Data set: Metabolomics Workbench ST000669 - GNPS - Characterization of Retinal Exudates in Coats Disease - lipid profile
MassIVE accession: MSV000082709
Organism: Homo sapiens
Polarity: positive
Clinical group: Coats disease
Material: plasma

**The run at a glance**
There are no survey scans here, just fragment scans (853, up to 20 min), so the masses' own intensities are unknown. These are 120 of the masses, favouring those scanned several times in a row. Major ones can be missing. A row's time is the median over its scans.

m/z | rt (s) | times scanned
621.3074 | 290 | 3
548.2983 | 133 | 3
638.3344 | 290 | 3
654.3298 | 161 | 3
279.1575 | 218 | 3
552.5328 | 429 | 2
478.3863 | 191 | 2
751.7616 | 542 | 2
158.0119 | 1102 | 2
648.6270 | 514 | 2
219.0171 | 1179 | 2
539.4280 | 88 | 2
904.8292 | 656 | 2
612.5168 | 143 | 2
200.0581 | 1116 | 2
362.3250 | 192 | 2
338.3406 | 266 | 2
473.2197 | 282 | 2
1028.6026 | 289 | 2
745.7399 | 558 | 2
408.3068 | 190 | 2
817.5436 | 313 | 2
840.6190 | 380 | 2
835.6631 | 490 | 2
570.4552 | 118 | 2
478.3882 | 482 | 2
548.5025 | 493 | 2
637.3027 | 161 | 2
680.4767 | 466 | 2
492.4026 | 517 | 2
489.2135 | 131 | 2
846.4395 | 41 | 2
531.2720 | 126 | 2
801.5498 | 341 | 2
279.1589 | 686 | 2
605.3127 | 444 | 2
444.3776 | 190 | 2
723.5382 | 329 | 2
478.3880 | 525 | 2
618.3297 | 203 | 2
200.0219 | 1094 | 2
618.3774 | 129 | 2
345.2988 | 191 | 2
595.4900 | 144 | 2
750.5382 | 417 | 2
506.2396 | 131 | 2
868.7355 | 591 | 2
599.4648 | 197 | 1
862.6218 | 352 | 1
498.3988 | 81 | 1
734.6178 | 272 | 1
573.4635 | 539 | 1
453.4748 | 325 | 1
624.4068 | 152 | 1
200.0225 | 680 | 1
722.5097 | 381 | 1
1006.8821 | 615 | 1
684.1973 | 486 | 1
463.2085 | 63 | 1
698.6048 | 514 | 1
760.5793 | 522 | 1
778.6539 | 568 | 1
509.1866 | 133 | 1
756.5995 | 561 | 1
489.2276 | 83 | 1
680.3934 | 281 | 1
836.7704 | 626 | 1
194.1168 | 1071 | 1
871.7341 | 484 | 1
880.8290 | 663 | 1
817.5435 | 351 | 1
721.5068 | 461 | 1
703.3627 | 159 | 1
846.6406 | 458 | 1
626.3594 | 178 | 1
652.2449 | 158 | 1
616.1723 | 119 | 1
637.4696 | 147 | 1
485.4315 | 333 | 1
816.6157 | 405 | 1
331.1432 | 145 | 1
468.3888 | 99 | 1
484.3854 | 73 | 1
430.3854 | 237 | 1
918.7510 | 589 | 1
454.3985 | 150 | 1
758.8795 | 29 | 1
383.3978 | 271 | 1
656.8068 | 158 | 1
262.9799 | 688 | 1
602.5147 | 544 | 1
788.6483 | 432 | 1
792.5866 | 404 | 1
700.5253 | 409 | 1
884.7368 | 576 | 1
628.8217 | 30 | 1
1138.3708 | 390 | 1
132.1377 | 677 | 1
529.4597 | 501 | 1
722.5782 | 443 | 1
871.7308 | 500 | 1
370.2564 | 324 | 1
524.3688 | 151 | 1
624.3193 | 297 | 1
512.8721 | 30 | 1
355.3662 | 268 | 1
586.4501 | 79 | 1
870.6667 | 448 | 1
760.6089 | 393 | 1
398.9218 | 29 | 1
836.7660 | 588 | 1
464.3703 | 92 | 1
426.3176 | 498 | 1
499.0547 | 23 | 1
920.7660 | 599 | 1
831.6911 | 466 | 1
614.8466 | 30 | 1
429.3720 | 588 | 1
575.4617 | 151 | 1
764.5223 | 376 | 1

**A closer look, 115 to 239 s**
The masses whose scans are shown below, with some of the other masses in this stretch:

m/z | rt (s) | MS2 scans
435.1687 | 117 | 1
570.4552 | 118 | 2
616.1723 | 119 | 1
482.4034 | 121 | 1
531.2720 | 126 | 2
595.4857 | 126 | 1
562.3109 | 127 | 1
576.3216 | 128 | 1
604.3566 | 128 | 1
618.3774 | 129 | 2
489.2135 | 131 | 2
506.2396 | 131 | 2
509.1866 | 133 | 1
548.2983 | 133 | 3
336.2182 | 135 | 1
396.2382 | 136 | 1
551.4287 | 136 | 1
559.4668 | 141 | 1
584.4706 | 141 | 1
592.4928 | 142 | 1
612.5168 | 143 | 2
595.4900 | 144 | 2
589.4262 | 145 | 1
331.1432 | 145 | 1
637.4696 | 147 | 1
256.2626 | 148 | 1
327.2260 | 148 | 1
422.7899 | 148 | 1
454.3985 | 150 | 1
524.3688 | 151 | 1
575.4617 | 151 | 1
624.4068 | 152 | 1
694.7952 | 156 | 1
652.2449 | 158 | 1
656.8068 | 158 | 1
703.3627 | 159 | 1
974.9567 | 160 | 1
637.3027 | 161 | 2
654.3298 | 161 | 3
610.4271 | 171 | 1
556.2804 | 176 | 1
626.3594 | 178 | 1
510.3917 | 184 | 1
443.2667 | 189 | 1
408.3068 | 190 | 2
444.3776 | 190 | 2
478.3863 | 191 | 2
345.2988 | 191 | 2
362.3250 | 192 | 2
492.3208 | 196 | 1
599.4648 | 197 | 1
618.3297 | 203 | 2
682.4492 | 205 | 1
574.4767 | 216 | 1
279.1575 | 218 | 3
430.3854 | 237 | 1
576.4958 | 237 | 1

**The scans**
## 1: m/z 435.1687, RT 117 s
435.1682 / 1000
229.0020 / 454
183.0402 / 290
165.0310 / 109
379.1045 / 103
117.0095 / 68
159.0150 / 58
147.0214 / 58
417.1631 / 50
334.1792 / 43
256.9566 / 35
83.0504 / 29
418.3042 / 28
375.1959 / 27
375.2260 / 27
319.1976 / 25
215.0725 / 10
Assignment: C19H33O7P2+; most likely C19H32O7P2 as [M+H]+. No structure assigned. Class: Benzene and substituted derivatives.
Chance of each structure for C19H32O7P2 [M+H]+:
CC(C)(C)c1ccc(OP2OCC(CO)(COP(O)O)CO2)c(C(C)(C)C)c1 (in silico), p=0.20
none of these, p=0.80
Annotated peaks:
165.0310 = C5H10O4P+
229.0020 = C5H11O6P2+
379.1045 = C15H25O7P2+ (C4H8 lost)
435.1682 = precursor

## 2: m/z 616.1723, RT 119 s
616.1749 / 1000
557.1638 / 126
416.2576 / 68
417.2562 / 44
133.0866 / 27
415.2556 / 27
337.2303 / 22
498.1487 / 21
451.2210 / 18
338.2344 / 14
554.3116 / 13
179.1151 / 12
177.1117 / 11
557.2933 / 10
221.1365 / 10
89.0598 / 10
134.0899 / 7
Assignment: By mass alone: 133.0866 C6H13O3+, 89.0598 C4H9O2+. No confident formula. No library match.

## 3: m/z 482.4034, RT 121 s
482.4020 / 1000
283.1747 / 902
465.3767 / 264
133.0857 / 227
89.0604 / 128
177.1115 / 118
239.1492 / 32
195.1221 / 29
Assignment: C25H56NO7+; most likely C25H52O7 as [M+NH4]+. No structure assigned.
Chance of each structure for C25H52O7 [M+NH4]+:
CCCCCCCCCCCCCOCCOCCOCCOCCOCCOCCO, p=0.22
CCCCCCCCCCCC(C)OCCOCCOCCOCCOCCOCCO (in silico), p=0.10
none of these, p=0.68
Annotated peaks:
283.1747 = C12H27O7+
465.3767 = C25H53O7+ (NH3 lost)
482.4020 = precursor

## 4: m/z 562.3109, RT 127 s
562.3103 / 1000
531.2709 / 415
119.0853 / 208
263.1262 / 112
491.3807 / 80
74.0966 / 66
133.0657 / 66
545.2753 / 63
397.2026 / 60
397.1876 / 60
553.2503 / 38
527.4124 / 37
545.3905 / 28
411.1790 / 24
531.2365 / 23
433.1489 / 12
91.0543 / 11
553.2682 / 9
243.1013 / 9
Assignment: Mass differences fit CH5N to 531.2709. By mass alone: 119.0853 C9H11+, 74.0966 C4H12N+. Ranked ion formulas (unconfirmed): C27H49NO9P+, score 0.14. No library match.

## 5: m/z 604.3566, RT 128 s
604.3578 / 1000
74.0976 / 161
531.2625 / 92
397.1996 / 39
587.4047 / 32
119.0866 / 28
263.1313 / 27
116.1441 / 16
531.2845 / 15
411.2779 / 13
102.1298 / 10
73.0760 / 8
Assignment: By mass alone: 116.1441 C7H18N+, 73.0760 C3H9N2+. No confident formula. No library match.

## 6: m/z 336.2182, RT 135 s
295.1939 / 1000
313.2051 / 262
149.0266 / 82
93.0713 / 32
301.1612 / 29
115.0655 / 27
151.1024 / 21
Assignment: Ranked ion formulas (unconfirmed): C16H34NO4S+, score 0.12. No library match.

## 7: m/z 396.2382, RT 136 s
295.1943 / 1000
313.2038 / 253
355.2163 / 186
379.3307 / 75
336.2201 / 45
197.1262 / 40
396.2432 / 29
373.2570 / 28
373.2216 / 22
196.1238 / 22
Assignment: No confident formula. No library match.

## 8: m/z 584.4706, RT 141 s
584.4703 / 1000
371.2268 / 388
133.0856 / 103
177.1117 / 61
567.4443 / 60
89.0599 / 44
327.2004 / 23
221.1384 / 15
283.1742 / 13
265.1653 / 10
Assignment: [M+NH4]+ of C30H62O9; a weak lead is CCCCCCCCCCCCCCOCCOCCOCCOCCOCCOCCOCCOCCO or something close to it.
Chance of each structure for C30H62O9 [M+NH4]+:
CCCCCCCCCCCCCCOCCOCCOCCOCCOCCOCCOCCOCCO, p=0.39
CCCCCCCCCCCCC(C)OCCOCCOCCOCCOCCOCCOCCOCCO (in silico), p=0.05
none of these, p=0.56
Annotated peaks:
89.0599 = C4H9O2+
133.0856 = C6H13O3+
177.1117 = C8H17O4+
327.2004 = C14H31O8+
371.2268 = C16H35O9+
567.4443 = C30H63O9+ (NH3 lost)
584.4703 = precursor

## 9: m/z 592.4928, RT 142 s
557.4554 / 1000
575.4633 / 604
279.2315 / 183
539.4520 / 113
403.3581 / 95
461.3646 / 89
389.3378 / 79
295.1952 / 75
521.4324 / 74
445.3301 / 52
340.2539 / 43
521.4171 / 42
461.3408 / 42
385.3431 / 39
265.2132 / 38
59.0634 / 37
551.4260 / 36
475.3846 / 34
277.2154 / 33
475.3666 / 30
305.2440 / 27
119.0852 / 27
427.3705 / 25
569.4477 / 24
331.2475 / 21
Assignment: C36H66NO5+; most likely C36H62O5 as [M+NH4]+. No structure assigned.
Annotated peaks:
279.2315 = C18H31O2+
403.3581 = C27H47O2+
461.3646 = C29H49O4+
521.4171 = C32H57O5+ (C4H9N lost)
521.4324 = C36H57O2+
557.4554 = C36H61O4+ (H2O + NH3 lost)
575.4633 = C36H63O5+ (NH3 lost)

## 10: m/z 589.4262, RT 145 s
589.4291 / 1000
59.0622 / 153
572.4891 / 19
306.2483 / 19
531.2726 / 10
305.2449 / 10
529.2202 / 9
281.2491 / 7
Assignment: Elutes with scan 8, and the two masses fit one molecule, C30H62O9, as [M+NH4]+ there and [M+Na]+ here. The ion is then C30H62NaO9+.

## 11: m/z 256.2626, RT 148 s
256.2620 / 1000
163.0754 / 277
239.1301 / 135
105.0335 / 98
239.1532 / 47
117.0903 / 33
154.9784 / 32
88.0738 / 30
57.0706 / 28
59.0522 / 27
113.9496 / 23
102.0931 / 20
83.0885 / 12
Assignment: Ion formula probably C16H34NO+. The call may need more than this one scan.

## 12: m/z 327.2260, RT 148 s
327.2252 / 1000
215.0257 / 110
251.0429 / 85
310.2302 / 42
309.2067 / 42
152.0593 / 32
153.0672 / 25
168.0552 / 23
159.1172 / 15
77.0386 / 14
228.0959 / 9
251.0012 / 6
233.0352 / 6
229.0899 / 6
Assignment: By mass alone: 77.0386 C6H5+. No confident formula. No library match.

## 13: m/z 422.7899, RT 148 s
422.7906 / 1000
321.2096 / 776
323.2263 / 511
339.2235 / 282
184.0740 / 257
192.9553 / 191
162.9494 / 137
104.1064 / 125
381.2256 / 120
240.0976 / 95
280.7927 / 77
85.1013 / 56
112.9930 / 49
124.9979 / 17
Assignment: By mass alone: 104.1064 C5H14NO+, 85.1013 C6H13+. No confident formula. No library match.

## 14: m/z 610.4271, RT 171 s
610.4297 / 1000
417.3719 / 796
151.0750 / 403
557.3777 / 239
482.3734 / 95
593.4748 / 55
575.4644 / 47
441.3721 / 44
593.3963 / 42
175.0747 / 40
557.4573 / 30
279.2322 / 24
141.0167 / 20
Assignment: C34H60NO8+; most likely C34H56O8 as [M+NH4]+. No structure assigned. Class: Prenol lipids.
Chance of each structure for C34H56O8 [M+NH4]+:
Cc1c(OC2OC(C(=O)O)C(O)C(O)C2O)cc2c(c1C)OC(C)(CCCC(C)CCCC(C)CCCC(C)C)CC2 (in silico), p=0.19
none of these, p=0.81
Annotated peaks:
151.0750 = C9H11O2+
175.0747 = C11H11O2+
417.3719 = C28H49O2+
441.3721 = C30H49O2+
482.3734 = C32H50O3+•
610.4297 = precursor

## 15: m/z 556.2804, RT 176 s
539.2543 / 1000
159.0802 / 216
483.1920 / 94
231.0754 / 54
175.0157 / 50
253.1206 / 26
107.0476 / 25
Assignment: Mass differences fit NH3 to 539.2543. Ranked ion formulas (unconfirmed): C30H39FN3O6+, score 0.15; C33H38N3O5+, score 0.13. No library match.

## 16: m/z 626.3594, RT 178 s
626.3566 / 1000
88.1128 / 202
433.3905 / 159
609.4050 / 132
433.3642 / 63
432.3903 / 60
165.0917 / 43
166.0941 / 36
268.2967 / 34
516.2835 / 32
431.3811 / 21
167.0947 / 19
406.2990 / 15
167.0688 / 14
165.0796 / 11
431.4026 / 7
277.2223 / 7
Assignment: By mass alone: 165.0917 C10H13O2+, 88.1128 C5H14N+. No confident formula. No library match.

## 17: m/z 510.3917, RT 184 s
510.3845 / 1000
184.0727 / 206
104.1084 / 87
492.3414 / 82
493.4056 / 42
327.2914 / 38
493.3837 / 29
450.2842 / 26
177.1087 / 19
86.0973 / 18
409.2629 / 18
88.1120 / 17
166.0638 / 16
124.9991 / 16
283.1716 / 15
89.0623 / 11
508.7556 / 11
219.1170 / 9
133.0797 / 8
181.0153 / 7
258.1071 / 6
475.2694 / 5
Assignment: By mass alone: 88.1120 C5H14N+, 86.0973 C5H12N+. No confident formula. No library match.

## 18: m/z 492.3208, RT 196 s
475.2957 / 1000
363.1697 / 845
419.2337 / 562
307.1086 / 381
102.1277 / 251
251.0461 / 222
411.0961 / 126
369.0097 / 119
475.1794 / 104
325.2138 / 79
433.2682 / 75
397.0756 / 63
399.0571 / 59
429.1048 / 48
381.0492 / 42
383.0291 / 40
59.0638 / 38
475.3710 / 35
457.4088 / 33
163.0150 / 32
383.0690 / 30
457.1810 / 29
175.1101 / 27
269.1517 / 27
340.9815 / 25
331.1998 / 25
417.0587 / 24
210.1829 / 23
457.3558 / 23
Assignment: Composition C28H47NO4P+; not identified further. Class: Organic phosphoric acids and derivatives.
Annotated peaks:
251.0461 = C12H12O4P+
307.1086 = C16H20O4P+
363.1697 = C20H28O4P+
419.2337 = C24H36O4P+ (C4H11N lost)
475.2957 = C28H44O4P+ (NH3 lost)

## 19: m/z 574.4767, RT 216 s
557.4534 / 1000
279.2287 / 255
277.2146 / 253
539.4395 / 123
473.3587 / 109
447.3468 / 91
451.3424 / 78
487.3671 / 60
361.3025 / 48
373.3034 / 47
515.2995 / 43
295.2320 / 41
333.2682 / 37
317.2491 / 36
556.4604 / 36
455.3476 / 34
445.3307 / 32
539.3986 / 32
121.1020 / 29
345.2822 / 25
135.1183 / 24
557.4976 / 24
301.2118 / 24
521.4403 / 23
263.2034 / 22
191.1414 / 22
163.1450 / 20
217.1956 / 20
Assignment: Mass differences fit NH3 to 557.4534, H2O + NH3 to 539.4395. No confident formula. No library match.

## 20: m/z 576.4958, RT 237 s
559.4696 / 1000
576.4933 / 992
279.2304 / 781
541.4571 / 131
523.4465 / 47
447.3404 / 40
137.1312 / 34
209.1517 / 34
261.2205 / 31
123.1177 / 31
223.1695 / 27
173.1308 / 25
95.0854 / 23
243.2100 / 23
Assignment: C36H66NO4+; most likely C36H62O4 as [M+NH4]+. No structure assigned.
Annotated peaks:
279.2304 = C18H31O2+
523.4465 = C36H59O2+ (2 H2O + NH3 lost)
541.4571 = C36H61O3+ (H2O + NH3 lost)
559.4696 = C36H63O4+ (NH3 lost)
576.4933 = precursor

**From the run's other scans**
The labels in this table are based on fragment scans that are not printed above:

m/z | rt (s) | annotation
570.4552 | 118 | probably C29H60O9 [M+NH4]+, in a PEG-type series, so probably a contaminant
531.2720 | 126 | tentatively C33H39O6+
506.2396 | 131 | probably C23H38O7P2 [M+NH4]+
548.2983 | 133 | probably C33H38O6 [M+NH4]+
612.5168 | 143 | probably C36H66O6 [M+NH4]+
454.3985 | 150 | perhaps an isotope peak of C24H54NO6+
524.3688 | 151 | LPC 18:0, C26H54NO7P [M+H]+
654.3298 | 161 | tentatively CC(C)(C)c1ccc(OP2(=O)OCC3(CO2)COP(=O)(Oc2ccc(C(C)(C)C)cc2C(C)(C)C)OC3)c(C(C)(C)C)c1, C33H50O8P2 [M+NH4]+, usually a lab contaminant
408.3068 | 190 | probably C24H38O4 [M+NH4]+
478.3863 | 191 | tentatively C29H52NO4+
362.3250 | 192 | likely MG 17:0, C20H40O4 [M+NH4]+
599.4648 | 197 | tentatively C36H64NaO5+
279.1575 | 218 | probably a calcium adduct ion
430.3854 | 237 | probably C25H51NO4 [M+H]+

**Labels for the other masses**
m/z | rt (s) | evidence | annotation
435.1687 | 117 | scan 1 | probably C19H32O7P2 [M+H]+
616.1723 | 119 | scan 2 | unknown
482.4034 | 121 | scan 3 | probably C25H52O7 [M+NH4]+, in a PEG-type series, so probably a contaminant
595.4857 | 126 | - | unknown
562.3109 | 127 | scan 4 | unknown
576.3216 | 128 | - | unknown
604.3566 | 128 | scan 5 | unknown
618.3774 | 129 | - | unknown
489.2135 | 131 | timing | probably [M+H]+ of the molecule that gives 506.2396 (C23H38O7P2)
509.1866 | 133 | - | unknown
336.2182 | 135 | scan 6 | unknown
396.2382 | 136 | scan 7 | unknown
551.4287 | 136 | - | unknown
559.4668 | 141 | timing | probably [M+H-2H2O]+ of the molecule that gives 612.5168 (C36H66O6)
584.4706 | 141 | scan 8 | tentatively CCCCCCCCCCCCCCOCCOCCOCCOCCOCCOCCOCCOCCO or an isomer, C30H62O9 [M+NH4]+, usually a lab contaminant
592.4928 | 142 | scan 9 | probably C36H62O5 [M+NH4]+
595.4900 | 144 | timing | probably [M+H]+ of the molecule that gives 612.5168 (C36H66O6)
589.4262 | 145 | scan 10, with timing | probably [M+Na]+ of the molecule that gives 584.4706 (tentatively CCCCCCCCCCCCCCOCCOCCOCCOCCOCCOCCOCCOCCO or an isomer), usually a lab contaminant
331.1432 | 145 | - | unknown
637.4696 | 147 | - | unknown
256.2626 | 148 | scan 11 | tentatively C16H34NO+
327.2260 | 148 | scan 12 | unknown
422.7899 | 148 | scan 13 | unknown
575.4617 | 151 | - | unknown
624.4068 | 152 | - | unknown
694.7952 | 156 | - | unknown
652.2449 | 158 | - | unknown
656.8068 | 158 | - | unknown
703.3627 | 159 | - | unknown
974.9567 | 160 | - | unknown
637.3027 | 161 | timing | probably [M+H]+ of the molecule that gives 654.3298 (C33H50O8P2), usually a lab contaminant
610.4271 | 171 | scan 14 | probably C34H56O8 [M+NH4]+
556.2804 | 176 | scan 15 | unknown
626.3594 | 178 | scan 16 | unknown
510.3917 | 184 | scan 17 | unknown
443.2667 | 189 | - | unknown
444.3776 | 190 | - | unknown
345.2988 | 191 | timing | probably [M+H]+ of the molecule that gives 362.3250 (likely MG 17:0)
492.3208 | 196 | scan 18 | C28H47NO4P+
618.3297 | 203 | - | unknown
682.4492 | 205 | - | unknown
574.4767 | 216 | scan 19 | unknown
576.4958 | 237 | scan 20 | probably C36H62O4 [M+NH4]+

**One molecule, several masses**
- At 131 s, 2 masses probably come from one molecule, C23H38O7P2: 506.2396 [M+NH4]+ and 489.2135 [M+H]+.
- At 141 s, 2 masses probably come from one molecule, tentatively CCCCCCCCCCCCCCOCCOCCOCCOCCOCCOCCOCCOCCO or an isomer (C30H62O9), usually a lab contaminant: 584.4706 [M+NH4]+ and 589.4262 [M+Na]+.
- At 143 s, 3 masses probably come from one molecule, C36H66O6: 612.5168 [M+NH4]+, 595.4900 [M+H]+ and 559.4668 [M+H-2H2O]+.
- At 161 s, 2 masses probably come from one molecule, tentatively CC(C)(C)c1ccc(OP2(=O)OCC3(CO2)COP(=O)(Oc2ccc(C(C)(C)C)cc2C(C)(C)C)OC3)c(C(C)(C)C)c1 (C33H50O8P2), usually a lab contaminant: 654.3298 [M+NH4]+ and 637.3027 [M+H]+.
- At 192 s, 2 masses probably come from one molecule, likely MG 17:0 (C20H40O4): 362.3250 [M+NH4]+ and 345.2988 [M+H]+.